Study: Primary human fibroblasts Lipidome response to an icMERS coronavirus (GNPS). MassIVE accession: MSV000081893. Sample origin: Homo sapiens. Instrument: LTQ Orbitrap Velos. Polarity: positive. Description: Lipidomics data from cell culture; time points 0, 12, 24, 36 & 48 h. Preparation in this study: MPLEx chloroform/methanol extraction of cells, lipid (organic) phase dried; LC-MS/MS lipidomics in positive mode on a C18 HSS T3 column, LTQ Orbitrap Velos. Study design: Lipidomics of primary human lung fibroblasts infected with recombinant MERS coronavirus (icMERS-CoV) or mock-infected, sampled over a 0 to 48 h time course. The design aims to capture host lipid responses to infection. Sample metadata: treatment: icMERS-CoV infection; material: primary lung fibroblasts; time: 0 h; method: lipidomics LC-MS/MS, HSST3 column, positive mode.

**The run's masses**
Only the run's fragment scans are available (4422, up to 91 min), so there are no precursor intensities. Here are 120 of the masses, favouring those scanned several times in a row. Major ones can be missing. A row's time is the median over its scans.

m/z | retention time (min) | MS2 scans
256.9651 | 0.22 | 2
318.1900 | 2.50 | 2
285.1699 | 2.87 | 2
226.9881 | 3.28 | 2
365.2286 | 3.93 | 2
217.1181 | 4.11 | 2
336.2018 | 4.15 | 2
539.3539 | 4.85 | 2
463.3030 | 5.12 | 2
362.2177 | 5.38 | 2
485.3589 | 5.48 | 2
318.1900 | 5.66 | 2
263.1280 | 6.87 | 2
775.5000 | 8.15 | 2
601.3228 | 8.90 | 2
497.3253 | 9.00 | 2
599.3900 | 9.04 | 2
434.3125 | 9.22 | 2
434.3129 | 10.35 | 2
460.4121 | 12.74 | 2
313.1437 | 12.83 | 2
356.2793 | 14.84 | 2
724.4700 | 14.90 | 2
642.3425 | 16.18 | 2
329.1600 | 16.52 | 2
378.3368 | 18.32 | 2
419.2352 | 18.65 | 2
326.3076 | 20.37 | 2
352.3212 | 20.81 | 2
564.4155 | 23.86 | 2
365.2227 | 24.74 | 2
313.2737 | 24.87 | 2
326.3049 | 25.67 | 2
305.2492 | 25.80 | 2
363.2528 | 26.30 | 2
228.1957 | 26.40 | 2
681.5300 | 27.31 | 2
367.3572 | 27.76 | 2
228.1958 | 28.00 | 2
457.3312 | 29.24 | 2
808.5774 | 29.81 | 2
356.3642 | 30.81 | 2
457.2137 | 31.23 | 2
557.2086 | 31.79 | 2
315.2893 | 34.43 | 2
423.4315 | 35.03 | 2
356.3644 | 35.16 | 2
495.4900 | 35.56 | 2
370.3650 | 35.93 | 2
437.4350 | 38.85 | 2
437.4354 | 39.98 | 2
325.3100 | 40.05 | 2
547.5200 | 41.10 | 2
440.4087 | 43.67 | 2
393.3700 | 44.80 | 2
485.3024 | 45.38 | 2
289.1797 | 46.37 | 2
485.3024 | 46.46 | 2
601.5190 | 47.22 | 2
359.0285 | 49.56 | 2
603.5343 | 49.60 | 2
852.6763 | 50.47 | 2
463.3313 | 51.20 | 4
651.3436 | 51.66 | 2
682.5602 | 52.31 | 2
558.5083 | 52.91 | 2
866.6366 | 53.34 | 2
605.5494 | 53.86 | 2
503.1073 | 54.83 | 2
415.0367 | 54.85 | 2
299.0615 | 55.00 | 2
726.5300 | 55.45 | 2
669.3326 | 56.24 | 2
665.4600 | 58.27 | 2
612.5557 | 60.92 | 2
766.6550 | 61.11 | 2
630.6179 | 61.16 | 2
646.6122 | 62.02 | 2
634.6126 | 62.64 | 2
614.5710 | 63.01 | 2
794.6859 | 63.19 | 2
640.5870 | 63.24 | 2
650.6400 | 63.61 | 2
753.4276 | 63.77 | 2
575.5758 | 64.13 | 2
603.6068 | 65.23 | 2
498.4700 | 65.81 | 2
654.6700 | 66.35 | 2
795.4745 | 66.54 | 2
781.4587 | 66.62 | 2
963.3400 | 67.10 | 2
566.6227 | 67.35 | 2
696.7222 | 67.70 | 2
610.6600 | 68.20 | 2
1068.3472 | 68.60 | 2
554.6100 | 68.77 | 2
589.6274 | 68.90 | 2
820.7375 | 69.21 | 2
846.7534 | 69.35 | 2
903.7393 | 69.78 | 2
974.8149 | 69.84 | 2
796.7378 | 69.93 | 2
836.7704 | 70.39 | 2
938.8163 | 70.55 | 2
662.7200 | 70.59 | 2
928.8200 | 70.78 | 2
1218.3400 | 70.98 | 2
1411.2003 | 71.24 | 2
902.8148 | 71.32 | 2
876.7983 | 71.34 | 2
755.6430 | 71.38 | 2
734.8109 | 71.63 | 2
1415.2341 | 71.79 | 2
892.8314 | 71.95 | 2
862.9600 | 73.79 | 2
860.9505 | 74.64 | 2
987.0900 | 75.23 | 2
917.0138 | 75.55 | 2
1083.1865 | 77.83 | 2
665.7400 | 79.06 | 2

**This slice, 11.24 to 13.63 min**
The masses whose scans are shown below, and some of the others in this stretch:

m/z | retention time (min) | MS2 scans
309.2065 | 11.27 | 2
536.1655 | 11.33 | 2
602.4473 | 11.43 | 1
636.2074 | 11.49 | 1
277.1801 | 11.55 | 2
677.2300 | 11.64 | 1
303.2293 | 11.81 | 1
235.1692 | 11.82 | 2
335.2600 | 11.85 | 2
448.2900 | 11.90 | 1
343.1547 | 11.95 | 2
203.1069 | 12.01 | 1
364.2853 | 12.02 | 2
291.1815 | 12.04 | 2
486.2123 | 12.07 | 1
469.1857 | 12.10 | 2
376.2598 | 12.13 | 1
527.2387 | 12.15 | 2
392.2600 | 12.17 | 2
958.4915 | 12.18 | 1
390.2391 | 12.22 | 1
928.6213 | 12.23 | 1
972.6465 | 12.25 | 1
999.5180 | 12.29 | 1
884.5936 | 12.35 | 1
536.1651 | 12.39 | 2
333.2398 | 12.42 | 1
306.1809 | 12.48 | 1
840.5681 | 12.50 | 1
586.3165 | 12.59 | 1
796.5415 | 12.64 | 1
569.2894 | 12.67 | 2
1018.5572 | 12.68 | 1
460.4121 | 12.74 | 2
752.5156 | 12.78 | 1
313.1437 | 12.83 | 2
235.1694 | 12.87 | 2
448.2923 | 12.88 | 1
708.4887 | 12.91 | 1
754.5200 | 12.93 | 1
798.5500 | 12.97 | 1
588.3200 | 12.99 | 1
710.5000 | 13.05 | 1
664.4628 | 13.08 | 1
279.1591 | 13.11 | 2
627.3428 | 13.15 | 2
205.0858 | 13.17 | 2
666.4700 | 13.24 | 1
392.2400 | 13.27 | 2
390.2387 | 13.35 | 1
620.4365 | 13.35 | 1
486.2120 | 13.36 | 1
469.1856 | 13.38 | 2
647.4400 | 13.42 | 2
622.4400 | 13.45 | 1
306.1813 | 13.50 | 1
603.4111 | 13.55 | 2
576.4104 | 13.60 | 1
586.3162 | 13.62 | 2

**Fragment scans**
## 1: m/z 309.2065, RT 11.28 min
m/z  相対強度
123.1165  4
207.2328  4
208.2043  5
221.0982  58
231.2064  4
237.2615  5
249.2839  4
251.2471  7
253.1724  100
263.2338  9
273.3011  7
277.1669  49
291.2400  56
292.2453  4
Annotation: Ion formula C18H29O4+; adduct and structure open. This scan alone may not settle the call. Some main peaks are unassigned, so the spectrum may be mixed.

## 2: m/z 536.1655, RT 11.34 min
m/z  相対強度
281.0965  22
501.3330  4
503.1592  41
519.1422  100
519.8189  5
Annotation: Reads as siloxane background ion. This scan alone may not settle the call.

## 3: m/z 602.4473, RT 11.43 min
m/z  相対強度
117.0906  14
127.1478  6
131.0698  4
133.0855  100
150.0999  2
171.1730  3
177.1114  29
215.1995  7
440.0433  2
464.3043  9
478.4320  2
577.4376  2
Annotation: Tentatively CCCCCCCCCOCCOCCOCCOCCOCCOCCOCCOCCOCCOCCO (C29H60O11, [M+NH4]+).
Peaks: 215.1995 C13H27O2+; 177.1114 C8H17O4+; 133.0855 C6H13O3+; 127.1478 C9H19+; 117.0906 C6H13O2+
Ranked candidates for C29H60O11 [M+NH4]+: 0.60 CCCCCCCCCOCCOCCOCCOCCOCCOCCOCCOCCOCCOCCO; 0.40 not listed

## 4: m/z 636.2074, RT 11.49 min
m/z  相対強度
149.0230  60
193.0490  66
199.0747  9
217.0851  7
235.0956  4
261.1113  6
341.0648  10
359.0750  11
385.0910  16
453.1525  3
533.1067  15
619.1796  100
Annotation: Likely formula C33H30O12 ([M+NH4]+, ion C33H34NO12+).
Peaks: 619.1796 C33H31O12+ loss of NH3; 533.1067 C28H21O11+; 385.0910 C20H17O8+; 359.0750 C18H15O8+; 341.0648 C18H13O7+; 261.1113 C15H17O4+; 235.0956 C13H15O4+; 217.0851 C13H13O3+; 199.0747 C13H11O2+; 193.0490 C10H9O4+; 149.0230 C8H5O3+

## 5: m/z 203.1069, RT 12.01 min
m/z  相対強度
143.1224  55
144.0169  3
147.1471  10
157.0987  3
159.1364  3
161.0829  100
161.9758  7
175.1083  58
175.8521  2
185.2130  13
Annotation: Ion formula C13H15O2+; adduct and structure open. This scan alone may not settle the call. Some main peaks are unassigned, so the spectrum may be mixed.

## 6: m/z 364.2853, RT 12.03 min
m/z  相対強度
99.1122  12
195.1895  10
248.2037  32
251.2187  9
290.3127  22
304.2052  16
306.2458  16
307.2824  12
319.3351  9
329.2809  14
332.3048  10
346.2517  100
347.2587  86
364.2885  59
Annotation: Best ion formula, uncertain: C22H38NO3+.
Peaks: 347.2587 C22H35O3+ loss of NH3; 346.2517 C22H34O3+•

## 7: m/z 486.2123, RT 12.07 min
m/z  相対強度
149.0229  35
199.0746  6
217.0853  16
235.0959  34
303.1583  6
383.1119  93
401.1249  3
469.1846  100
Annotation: Likely formula C26H28O8 ([M+NH4]+, ion C26H32NO8+).
Peaks: 469.1846 C26H29O8+ loss of NH3; 383.1119 C21H19O7+; 303.1583 C18H23O4+; 235.0959 C13H15O4+; 217.0853 C13H13O3+; 199.0746 C13H11O2+; 149.0229 C8H5O3+
Ranked candidates for C26H28O8 [M+NH4]+: 0.18 CC1(C)COC(=O)c2ccc(cc2)C(=O)OCC(C)(C)COC(=O)c2ccc(cc2)C(=O)OC1; 0.18 CC1(C)COC(=O)c2cccc(c2)C(=O)OCC(C)(C)COC(=O)c2cccc(c2)C(=O)OC1; 0.17 CC1(C)COC(=O)c2ccccc2C(=O)OCC(C)(C)COC(=O)c2ccccc2C(=O)OC1; 0.04 O=C1OCCCCCOC(=O)c2ccc(cc2)C(=O)OCCCCCOC(=O)c2ccc1cc2; 0.43 not listed

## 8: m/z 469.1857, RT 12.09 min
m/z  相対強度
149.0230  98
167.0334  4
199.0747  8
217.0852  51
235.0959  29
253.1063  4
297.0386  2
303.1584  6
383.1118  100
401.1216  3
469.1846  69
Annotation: Appears at about the same time as scan 7, and together they fit one molecule, C26H28O8, as [M+NH4]+ there and [M+H]+ here. That would make the ion C26H29O8+.
Peaks: 469.1846 precursor; 383.1118 C21H19O7+ loss of C5H10O; 303.1584 C18H23O4+; 253.1063 C13H17O5+; 235.0959 C13H15O4+; 217.0852 C13H13O3+; 199.0747 C13H11O2+; 149.0230 C8H5O3+

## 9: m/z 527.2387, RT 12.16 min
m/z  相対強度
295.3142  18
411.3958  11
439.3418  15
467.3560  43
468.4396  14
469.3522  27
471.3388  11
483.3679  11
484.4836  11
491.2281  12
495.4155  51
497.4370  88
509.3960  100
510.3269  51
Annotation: Best ion formula, uncertain: C28H35N2O8+. This ion alone may not settle the call. Some main peaks are unassigned, so the spectrum may be mixed.

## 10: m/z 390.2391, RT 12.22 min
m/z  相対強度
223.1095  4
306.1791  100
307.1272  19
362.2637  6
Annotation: Best ion formula, uncertain: C21H32N3O4+. This scan alone may not settle the call.
Peaks: 306.1791 C16H24N3O3+ loss of C5H8O

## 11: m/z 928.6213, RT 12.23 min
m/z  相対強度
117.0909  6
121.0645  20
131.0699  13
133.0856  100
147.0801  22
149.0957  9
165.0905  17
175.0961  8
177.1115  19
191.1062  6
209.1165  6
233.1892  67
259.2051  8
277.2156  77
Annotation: Likely formula C46H86O17 ([M+NH4]+, ion C46H90NO17+).
Peaks: 277.2156 C18H29O2+; 259.2051 C18H27O+; 233.1892 C16H25O+; 209.1165 C12H17O3+; 191.1062 C12H15O2+; 177.1115 C8H17O4+; 175.0961 C8H15O4+; 165.0905 C10H13O2+; 149.0957 C10H13O+; 147.0801 C10H11O+; 133.0856 C6H13O3+; 131.0699 C6H11O3+; 121.0645 C8H9O+; 117.0909 C6H13O2+
Ranked candidates for C46H86O17 [M+NH4]+: 0.27 CC(C)(C)CC(C)(C)c1ccc(OCCOCCOCCOCCOCCOCCOCCOCCOCCOCCOCCOCCOCCOCCOCCOCCO)cc1; 0.13 CCCCCCCCc1ccc(OCCOCCOCCOCCOCCOCCOCCOCCOCCOCCOCCOCCOCCOCCOCCOCCO)cc1; 0.60 not listed

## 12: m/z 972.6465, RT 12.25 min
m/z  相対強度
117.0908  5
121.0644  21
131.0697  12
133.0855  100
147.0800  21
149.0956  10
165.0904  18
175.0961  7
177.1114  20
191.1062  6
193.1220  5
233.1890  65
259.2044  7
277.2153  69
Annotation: Likely formula C48H90O18 ([M+NH4]+, ion C48H94NO18+).
Peaks: 277.2153 C18H29O2+; 259.2044 C18H27O+; 233.1890 C16H25O+; 193.1220 C12H17O2+; 191.1062 C12H15O2+; 177.1114 C8H17O4+; 175.0961 C8H15O4+; 165.0904 C10H13O2+; 149.0956 C10H13O+; 147.0800 C10H11O+; 133.0855 C6H13O3+; 131.0697 C6H11O3+; 121.0644 C8H9O+; 117.0908 C6H13O2+
Ranked candidates for C48H90O18 [M+NH4]+: 0.20 CC(C)(C)CC(C)(C)c1ccc(OCCOCCOCCOCCOCCOCCOCCOCCOCCOCCOCCOCCOCCOCCOCCOCCOCCO)cc1; 0.18 CCCCCCCCc1ccc(OCCOCCOCCOCCOCCOCCOCCOCCOCCOCCOCCOCCOCCOCCOCCOCCOCCO)cc1; 0.62 not listed

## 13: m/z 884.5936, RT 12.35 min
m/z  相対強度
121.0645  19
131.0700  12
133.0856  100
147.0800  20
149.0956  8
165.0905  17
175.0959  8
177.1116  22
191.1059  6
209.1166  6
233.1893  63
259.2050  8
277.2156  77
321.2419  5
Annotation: Likely formula C44H82O16 ([M+NH4]+, ion C44H86NO16+).
Peaks: 321.2419 C20H33O3+; 277.2156 C18H29O2+; 259.2050 C18H27O+; 233.1893 C16H25O+; 209.1166 C12H17O3+; 191.1059 C12H15O2+; 177.1116 C8H17O4+; 175.0959 C8H15O4+; 165.0905 C10H13O2+; 149.0956 C10H13O+; 147.0800 C10H11O+; 133.0856 C6H13O3+; 131.0700 C6H11O3+; 121.0645 C8H9O+
Ranked candidates for C44H82O16 [M+NH4]+: 0.31 CC(C)(C)CC(C)(C)c1ccc(OCCOCCOCCOCCOCCOCCOCCOCCOCCOCCOCCOCCOCCOCCOCCO)cc1; 0.12 CCCCCCCCc1ccc(OCCOCCOCCOCCOCCOCCOCCOCCOCCOCCOCCOCCOCCOCCOCCO)cc1; 0.57 not listed

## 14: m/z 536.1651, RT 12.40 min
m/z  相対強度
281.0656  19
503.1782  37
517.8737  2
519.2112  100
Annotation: Reads as siloxane background ion. This scan alone may not settle the call.

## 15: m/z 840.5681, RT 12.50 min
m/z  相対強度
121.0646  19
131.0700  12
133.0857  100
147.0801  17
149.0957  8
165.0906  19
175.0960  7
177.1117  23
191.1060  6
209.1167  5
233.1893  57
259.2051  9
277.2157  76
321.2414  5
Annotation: Tentatively Triton X-100.14, CC(C)(C)CC(C)(C)c1ccc(OCCOCCOCCOCCOCCOCCOCCOCCOCCOCCOCCOCCOCCOCCO)cc1 or a related isomer (C42H78O15, [M+NH4]+).
Peaks: 321.2414 C20H33O3+; 277.2157 C18H29O2+; 259.2051 C18H27O+; 233.1893 C16H25O+; 209.1167 C12H17O3+; 191.1060 C12H15O2+; 177.1117 C8H17O4+; 175.0960 C8H15O4+; 165.0906 C10H13O2+; 149.0957 C10H13O+; 147.0801 C10H11O+; 133.0857 C6H13O3+; 131.0700 C6H11O3+; 121.0646 C8H9O+
Ranked candidates for C42H78O15 [M+NH4]+: 0.35 Triton X-100.14, CC(C)(C)CC(C)(C)c1ccc(OCCOCCOCCOCCOCCOCCOCCOCCOCCOCCOCCOCCOCCOCCO)cc1; 0.15 CCCCCCCCc1ccc(OCCOCCOCCOCCOCCOCCOCCOCCOCCOCCOCCOCCOCCOCCO)cc1; 0.50 not listed

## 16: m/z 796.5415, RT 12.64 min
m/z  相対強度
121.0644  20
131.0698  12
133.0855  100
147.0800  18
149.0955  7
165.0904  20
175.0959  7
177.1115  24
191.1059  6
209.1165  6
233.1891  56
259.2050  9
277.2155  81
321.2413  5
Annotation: Tentatively Triton X-100.13, CC(C)(C)CC(C)(C)c1ccc(OCCOCCOCCOCCOCCOCCOCCOCCOCCOCCOCCOCCOCCO)cc1 or a related isomer (C40H74O14, [M+NH4]+).
Peaks: 321.2413 C20H33O3+; 277.2155 C18H29O2+; 259.2050 C18H27O+; 233.1891 C16H25O+; 209.1165 C12H17O3+; 191.1059 C12H15O2+; 177.1115 C8H17O4+; 175.0959 C8H15O4+; 165.0904 C10H13O2+; 149.0955 C10H13O+; 147.0800 C10H11O+; 133.0855 C6H13O3+; 131.0698 C6H11O3+; 121.0644 C8H9O+
Ranked candidates for C40H74O14 [M+NH4]+: 0.36 Triton X-100.13, CC(C)(C)CC(C)(C)c1ccc(OCCOCCOCCOCCOCCOCCOCCOCCOCCOCCOCCOCCOCCO)cc1; 0.13 CCCCCCCCc1ccc(OCCOCCOCCOCCOCCOCCOCCOCCOCCOCCOCCOCCOCCO)cc1; 0.51 not listed

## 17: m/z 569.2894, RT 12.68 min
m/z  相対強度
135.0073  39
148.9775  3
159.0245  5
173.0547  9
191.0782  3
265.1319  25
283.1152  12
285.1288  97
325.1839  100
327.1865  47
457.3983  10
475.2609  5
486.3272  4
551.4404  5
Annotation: Best ion formula, uncertain: C36H41O6+. This scan alone may not settle the call. Some main peaks are unassigned, so the spectrum may be mixed.

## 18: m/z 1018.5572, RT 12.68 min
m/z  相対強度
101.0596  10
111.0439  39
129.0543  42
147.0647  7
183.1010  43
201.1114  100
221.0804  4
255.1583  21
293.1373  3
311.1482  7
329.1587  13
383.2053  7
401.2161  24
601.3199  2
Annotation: Likely formula C50H80O20 ([M+NH4]+, ion C50H84NO20+).
Peaks: 401.2161 C20H33O8+; 383.2053 C20H31O7+; 329.1587 C16H25O7+; 311.1482 C16H23O6+; 255.1583 C14H23O4+; 201.1114 C10H17O4+; 183.1010 C10H15O3+; 147.0647 C6H11O4+; 129.0543 C6H9O3+; 111.0439 C6H7O2+; 101.0596 C5H9O2+
Ranked candidates for C50H80O20 [M+NH4]+: 0.20 O=C1CCCCC(=O)OCCCCOC(=O)CCCCC(=O)OCCCCOC(=O)CCCCC(=O)OCCCCOC(=O)CCCCC(=O)OCCCCOC(=O)CCCCC(=O)OCCCCO1; 0.80 not listed

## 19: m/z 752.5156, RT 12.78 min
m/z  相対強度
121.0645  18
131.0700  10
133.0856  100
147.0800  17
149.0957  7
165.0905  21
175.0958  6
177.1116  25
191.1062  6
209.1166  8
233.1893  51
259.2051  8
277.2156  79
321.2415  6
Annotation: Tentatively CC(C)(C)CC(C)(C)c1ccc(OCCOCCOCCOCCOCCOCCOCCOCCOCCOCCOCCOCCO)cc1 or a related isomer (C38H70O13, [M+NH4]+).
Peaks: 321.2415 C20H33O3+; 277.2156 C18H29O2+; 259.2051 C18H27O+; 233.1893 C16H25O+; 209.1166 C12H17O3+; 191.1062 C12H15O2+; 177.1116 C8H17O4+; 175.0958 C8H15O4+; 165.0905 C10H13O2+; 149.0957 C10H13O+; 147.0800 C10H11O+; 133.0856 C6H13O3+; 131.0700 C6H11O3+; 121.0645 C8H9O+
Ranked candidates for C38H70O13 [M+NH4]+: 0.32 CC(C)(C)CC(C)(C)c1ccc(OCCOCCOCCOCCOCCOCCOCCOCCOCCOCCOCCOCCO)cc1; 0.17 CCCCCCCCc1ccc(OCCOCCOCCOCCOCCOCCOCCOCCOCCOCCOCCOCCO)cc1; 0.51 not listed

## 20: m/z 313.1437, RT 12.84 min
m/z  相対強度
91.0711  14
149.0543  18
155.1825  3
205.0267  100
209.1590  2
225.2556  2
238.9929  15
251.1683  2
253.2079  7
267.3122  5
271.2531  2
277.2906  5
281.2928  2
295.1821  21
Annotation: Ion formula C19H21O4+; adduct and structure open. This scan alone may not settle the call. Some main peaks are unassigned, so the spectrum may be mixed.

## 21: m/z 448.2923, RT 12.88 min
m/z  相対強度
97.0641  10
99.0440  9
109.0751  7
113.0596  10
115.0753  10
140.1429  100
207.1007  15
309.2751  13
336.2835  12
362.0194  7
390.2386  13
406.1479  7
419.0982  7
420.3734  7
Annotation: Small ions: 140.1429 C9H18N+, 109.0751 C6H9N2+.

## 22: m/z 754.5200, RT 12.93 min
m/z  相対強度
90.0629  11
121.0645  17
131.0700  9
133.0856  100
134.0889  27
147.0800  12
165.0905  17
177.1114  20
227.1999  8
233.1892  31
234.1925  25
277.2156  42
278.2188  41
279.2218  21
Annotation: Best ion formula, uncertain: C38H74NO13+. What was isolated is the M+2 isotope of that ion.

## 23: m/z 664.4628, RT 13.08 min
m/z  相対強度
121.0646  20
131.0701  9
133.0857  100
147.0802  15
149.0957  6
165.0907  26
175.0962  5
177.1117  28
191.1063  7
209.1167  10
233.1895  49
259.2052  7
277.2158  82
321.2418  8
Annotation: Tentatively Oxtoxynol-10, CC(C)(C)CC(C)(C)c1ccc(OCCOCCOCCOCCOCCOCCOCCOCCOCCOCCO)cc1 or a related isomer (C34H62O11, [M+NH4]+). Class: Benzene and substituted derivatives.
Peaks: 321.2418 C20H33O3+; 277.2158 C18H29O2+; 259.2052 C18H27O+; 233.1895 C16H25O+; 209.1167 C12H17O3+; 191.1063 C12H15O2+; 177.1117 C8H17O4+; 175.0962 C8H15O4+; 165.0907 C10H13O2+; 149.0957 C10H13O+; 147.0802 C10H11O+; 133.0857 C6H13O3+; 131.0701 C6H11O3+; 121.0646 C8H9O+
Ranked candidates for C34H62O11 [M+NH4]+: 0.32 Oxtoxynol-10, CC(C)(C)CC(C)(C)c1ccc(OCCOCCOCCOCCOCCOCCOCCOCCOCCOCCO)cc1; 0.09 CCCCCCCCc1ccc(OCCOCCOCCOCCOCCOCCOCCOCCOCCOCCO)cc1; 0.03 CCCCCC(C)(C)c1ccc(OCCOCCOCCOCCOCCOCCOCCOCCOCCOCCO)cc1; 0.56 not listed

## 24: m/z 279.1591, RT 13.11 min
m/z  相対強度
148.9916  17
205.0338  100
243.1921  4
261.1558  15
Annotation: Ion formula C16H23O4+; adduct and structure open. This scan alone may not settle the call. Some main peaks are unassigned, so the spectrum may be mixed.

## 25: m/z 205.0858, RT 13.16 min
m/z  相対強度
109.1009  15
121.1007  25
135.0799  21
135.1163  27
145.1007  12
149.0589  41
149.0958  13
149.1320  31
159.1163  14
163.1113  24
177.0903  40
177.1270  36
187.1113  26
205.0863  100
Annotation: Best ion formula, uncertain: C12H13O3+.

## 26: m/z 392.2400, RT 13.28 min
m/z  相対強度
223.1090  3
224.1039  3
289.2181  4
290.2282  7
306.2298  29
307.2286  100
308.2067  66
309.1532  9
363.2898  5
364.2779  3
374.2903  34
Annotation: Best ion formula, uncertain: C22H34NO5+. This scan alone may not settle the call.

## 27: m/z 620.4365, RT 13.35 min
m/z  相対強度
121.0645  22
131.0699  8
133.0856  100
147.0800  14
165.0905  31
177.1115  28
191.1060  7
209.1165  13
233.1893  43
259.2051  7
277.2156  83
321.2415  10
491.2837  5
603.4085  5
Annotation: Tentatively CCCCCCCCc1ccc(OCCOCCOCCOCCOCCOCCOCCOCCOCCO)cc1 or a related isomer (C32H58O10, [M+NH4]+). Class: Benzene and substituted derivatives.
Peaks: 603.4085 C32H59O10+ loss of NH3; 491.2837 C24H43O10+; 321.2415 C20H33O3+; 277.2156 C18H29O2+; 259.2051 C18H27O+; 233.1893 C16H25O+; 209.1165 C12H17O3+; 191.1060 C12H15O2+; 177.1115 C8H17O4+; 165.0905 C10H13O2+; 147.0800 C10H11O+; 133.0856 C6H13O3+; 131.0699 C6H11O3+; 121.0645 C8H9O+

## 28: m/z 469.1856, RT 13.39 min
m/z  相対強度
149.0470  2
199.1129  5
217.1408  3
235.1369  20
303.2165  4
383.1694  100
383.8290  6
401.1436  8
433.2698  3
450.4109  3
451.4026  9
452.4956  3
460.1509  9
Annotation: Best ion formula, uncertain: C26H29O8+. This scan alone may not settle the call.

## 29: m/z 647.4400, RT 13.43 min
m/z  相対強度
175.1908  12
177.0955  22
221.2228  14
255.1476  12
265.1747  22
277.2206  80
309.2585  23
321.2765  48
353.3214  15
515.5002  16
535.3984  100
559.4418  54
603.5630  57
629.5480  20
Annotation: Ion formula C34H63O11+; adduct and structure open. This scan alone may not settle the call. Some main peaks are unassigned, so the spectrum may be mixed.

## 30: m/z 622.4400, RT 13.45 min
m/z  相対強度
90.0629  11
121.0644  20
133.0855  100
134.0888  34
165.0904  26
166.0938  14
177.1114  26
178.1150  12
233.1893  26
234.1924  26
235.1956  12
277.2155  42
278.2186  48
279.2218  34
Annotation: Best ion formula, uncertain: C32H62NO10+. What was isolated is the M+2 isotope of that ion.

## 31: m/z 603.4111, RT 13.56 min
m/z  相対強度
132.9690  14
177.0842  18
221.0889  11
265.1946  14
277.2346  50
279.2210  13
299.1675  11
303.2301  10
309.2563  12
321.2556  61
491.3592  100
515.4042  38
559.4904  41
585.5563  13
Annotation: Best ion formula, uncertain: C32H59O10+. This scan alone may not settle the call. Some main peaks are unassigned, so the spectrum may be mixed.

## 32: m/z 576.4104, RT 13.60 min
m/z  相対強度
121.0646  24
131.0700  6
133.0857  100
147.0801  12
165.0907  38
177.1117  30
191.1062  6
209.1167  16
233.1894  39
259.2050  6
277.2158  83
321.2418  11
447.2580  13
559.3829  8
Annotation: Tentatively Anapoe-X-114, CC(C)(C)CC(C)(C)c1ccc(OCCOCCOCCOCCOCCOCCOCCOCCO)cc1 or a related isomer (C30H54O9, [M+NH4]+). Class: Benzene and substituted derivatives.
Peaks: 559.3829 C30H55O9+ loss of NH3; 447.2580 C22H39O9+; 277.2158 C18H29O2+; 259.2050 C18H27O+; 233.1894 C16H25O+; 209.1167 C12H17O3+; 191.1062 C12H15O2+; 177.1117 C8H17O4+; 165.0907 C10H13O2+; 147.0801 C10H11O+; 133.0857 C6H13O3+; 131.0700 C6H11O3+; 121.0646 C8H9O+
Ranked candidates for C30H54O9 [M+NH4]+: 0.36 Anapoe-X-114, CC(C)(C)CC(C)(C)c1ccc(OCCOCCOCCOCCOCCOCCOCCOCCO)cc1; 0.64 not listed

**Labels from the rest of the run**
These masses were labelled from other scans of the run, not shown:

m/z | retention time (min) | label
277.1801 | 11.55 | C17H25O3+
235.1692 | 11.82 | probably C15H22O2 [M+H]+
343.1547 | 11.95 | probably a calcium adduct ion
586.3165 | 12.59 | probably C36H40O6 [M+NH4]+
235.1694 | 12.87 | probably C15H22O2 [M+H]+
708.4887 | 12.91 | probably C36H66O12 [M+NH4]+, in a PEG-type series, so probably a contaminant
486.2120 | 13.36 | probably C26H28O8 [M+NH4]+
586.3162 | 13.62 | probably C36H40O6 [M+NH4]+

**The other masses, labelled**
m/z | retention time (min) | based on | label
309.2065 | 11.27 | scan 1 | probably C18H29O4+ (the spectrum may be mixed)
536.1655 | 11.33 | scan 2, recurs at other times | probably a siloxane background ion (perhaps background, or a peak's tail)
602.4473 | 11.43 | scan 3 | tentatively CCCCCCCCCOCCOCCOCCOCCOCCOCCOCCOCCOCCOCCO, C29H60O11 [M+NH4]+, usually a lab contaminant
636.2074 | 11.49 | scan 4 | probably C33H30O12 [M+NH4]+
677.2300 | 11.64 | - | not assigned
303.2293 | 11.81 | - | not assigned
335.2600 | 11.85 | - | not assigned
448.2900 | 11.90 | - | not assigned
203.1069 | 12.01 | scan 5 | probably C13H15O2+ (the spectrum may be mixed)
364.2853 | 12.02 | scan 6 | tentatively C22H38NO3+
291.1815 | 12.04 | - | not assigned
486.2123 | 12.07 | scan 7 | probably C26H28O8 [M+NH4]+
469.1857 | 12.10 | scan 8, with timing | probably [M+H]+ of the molecule that gives 486.2123 (C26H28O8)
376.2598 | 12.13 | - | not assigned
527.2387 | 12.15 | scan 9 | tentatively C28H35N2O8+ (the spectrum may be mixed)
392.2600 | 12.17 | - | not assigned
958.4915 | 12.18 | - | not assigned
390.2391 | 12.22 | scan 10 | tentatively C21H32N3O4+
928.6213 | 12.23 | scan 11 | probably C46H86O17 [M+NH4]+, in a PEG-type series, so probably a contaminant
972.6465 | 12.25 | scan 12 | probably C48H90O18 [M+NH4]+, in a PEG-type series, so probably a contaminant
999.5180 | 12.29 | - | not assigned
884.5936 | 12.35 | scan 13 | probably C44H82O16 [M+NH4]+, in a PEG-type series, so probably a contaminant
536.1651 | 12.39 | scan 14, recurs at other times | probably a siloxane background ion (perhaps background, or a peak's tail)
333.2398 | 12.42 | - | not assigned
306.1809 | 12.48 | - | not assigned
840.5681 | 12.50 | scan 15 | tentatively Triton X-100.14 or an isomer, C42H78O15 [M+NH4]+, usually a lab contaminant
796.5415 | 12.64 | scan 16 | tentatively Triton X-100.13 or an isomer, C40H74O14 [M+NH4]+, usually a lab contaminant
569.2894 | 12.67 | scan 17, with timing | probably [M+H]+ of the molecule that gives 586.3165 (C36H40O6)
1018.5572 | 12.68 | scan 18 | probably C50H80O20 [M+NH4]+
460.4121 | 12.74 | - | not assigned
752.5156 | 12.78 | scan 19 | tentatively CC(C)(C)CC(C)(C)c1ccc(OCCOCCOCCOCCOCCOCCOCCOCCOCCOCCOCCOCCO)cc1 or an isomer, C38H70O13 [M+NH4]+, usually a lab contaminant
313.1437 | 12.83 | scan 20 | probably C19H21O4+ (the spectrum may be mixed)
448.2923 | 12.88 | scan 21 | not assigned
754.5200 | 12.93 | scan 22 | perhaps an isotope peak of C38H74NO13+
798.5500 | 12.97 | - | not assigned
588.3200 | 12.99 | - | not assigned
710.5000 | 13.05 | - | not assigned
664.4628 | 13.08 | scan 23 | tentatively Oxtoxynol-10 or an isomer, C34H62O11 [M+NH4]+, usually a lab contaminant
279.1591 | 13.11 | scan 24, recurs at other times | probably C16H23O4+ (the spectrum may be mixed) (perhaps background, or a peak's tail)
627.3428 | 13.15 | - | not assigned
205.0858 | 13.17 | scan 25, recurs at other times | tentatively C12H13O3+ (perhaps background, or a peak's tail)
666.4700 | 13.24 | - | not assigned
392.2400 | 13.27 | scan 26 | tentatively C22H34NO5+
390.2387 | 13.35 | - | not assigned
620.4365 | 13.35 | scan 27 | tentatively CCCCCCCCc1ccc(OCCOCCOCCOCCOCCOCCOCCOCCOCCO)cc1 or an isomer, C32H58O10 [M+NH4]+, usually a lab contaminant
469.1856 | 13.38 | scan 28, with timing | probably [M+H]+ of the molecule that gives 486.2120 (C26H28O8)
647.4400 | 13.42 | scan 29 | probably C34H63O11+ (the spectrum may be mixed), in a PEG-type series, so probably a contaminant
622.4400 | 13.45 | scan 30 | perhaps an isotope peak of C32H62NO10+
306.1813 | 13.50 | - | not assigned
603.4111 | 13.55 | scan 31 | tentatively C32H59O10+ (the spectrum may be mixed), in a PEG-type series, so probably a contaminant
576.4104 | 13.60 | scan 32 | tentatively Anapoe-X-114 or an isomer, C30H54O9 [M+NH4]+, usually a lab contaminant

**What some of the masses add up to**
- At 12.07 min, 2 masses probably come from one molecule, C26H28O8: 486.2123 [M+NH4]+ and 469.1857 [M+H]+.
- At 12.59 min, 2 masses probably come from one molecule, C36H40O6: 586.3165 [M+NH4]+ and 569.2894 [M+H]+.
- At 13.36 min, 2 masses probably come from one molecule, C26H28O8: 486.2120 [M+NH4]+ and 469.1856 [M+H]+.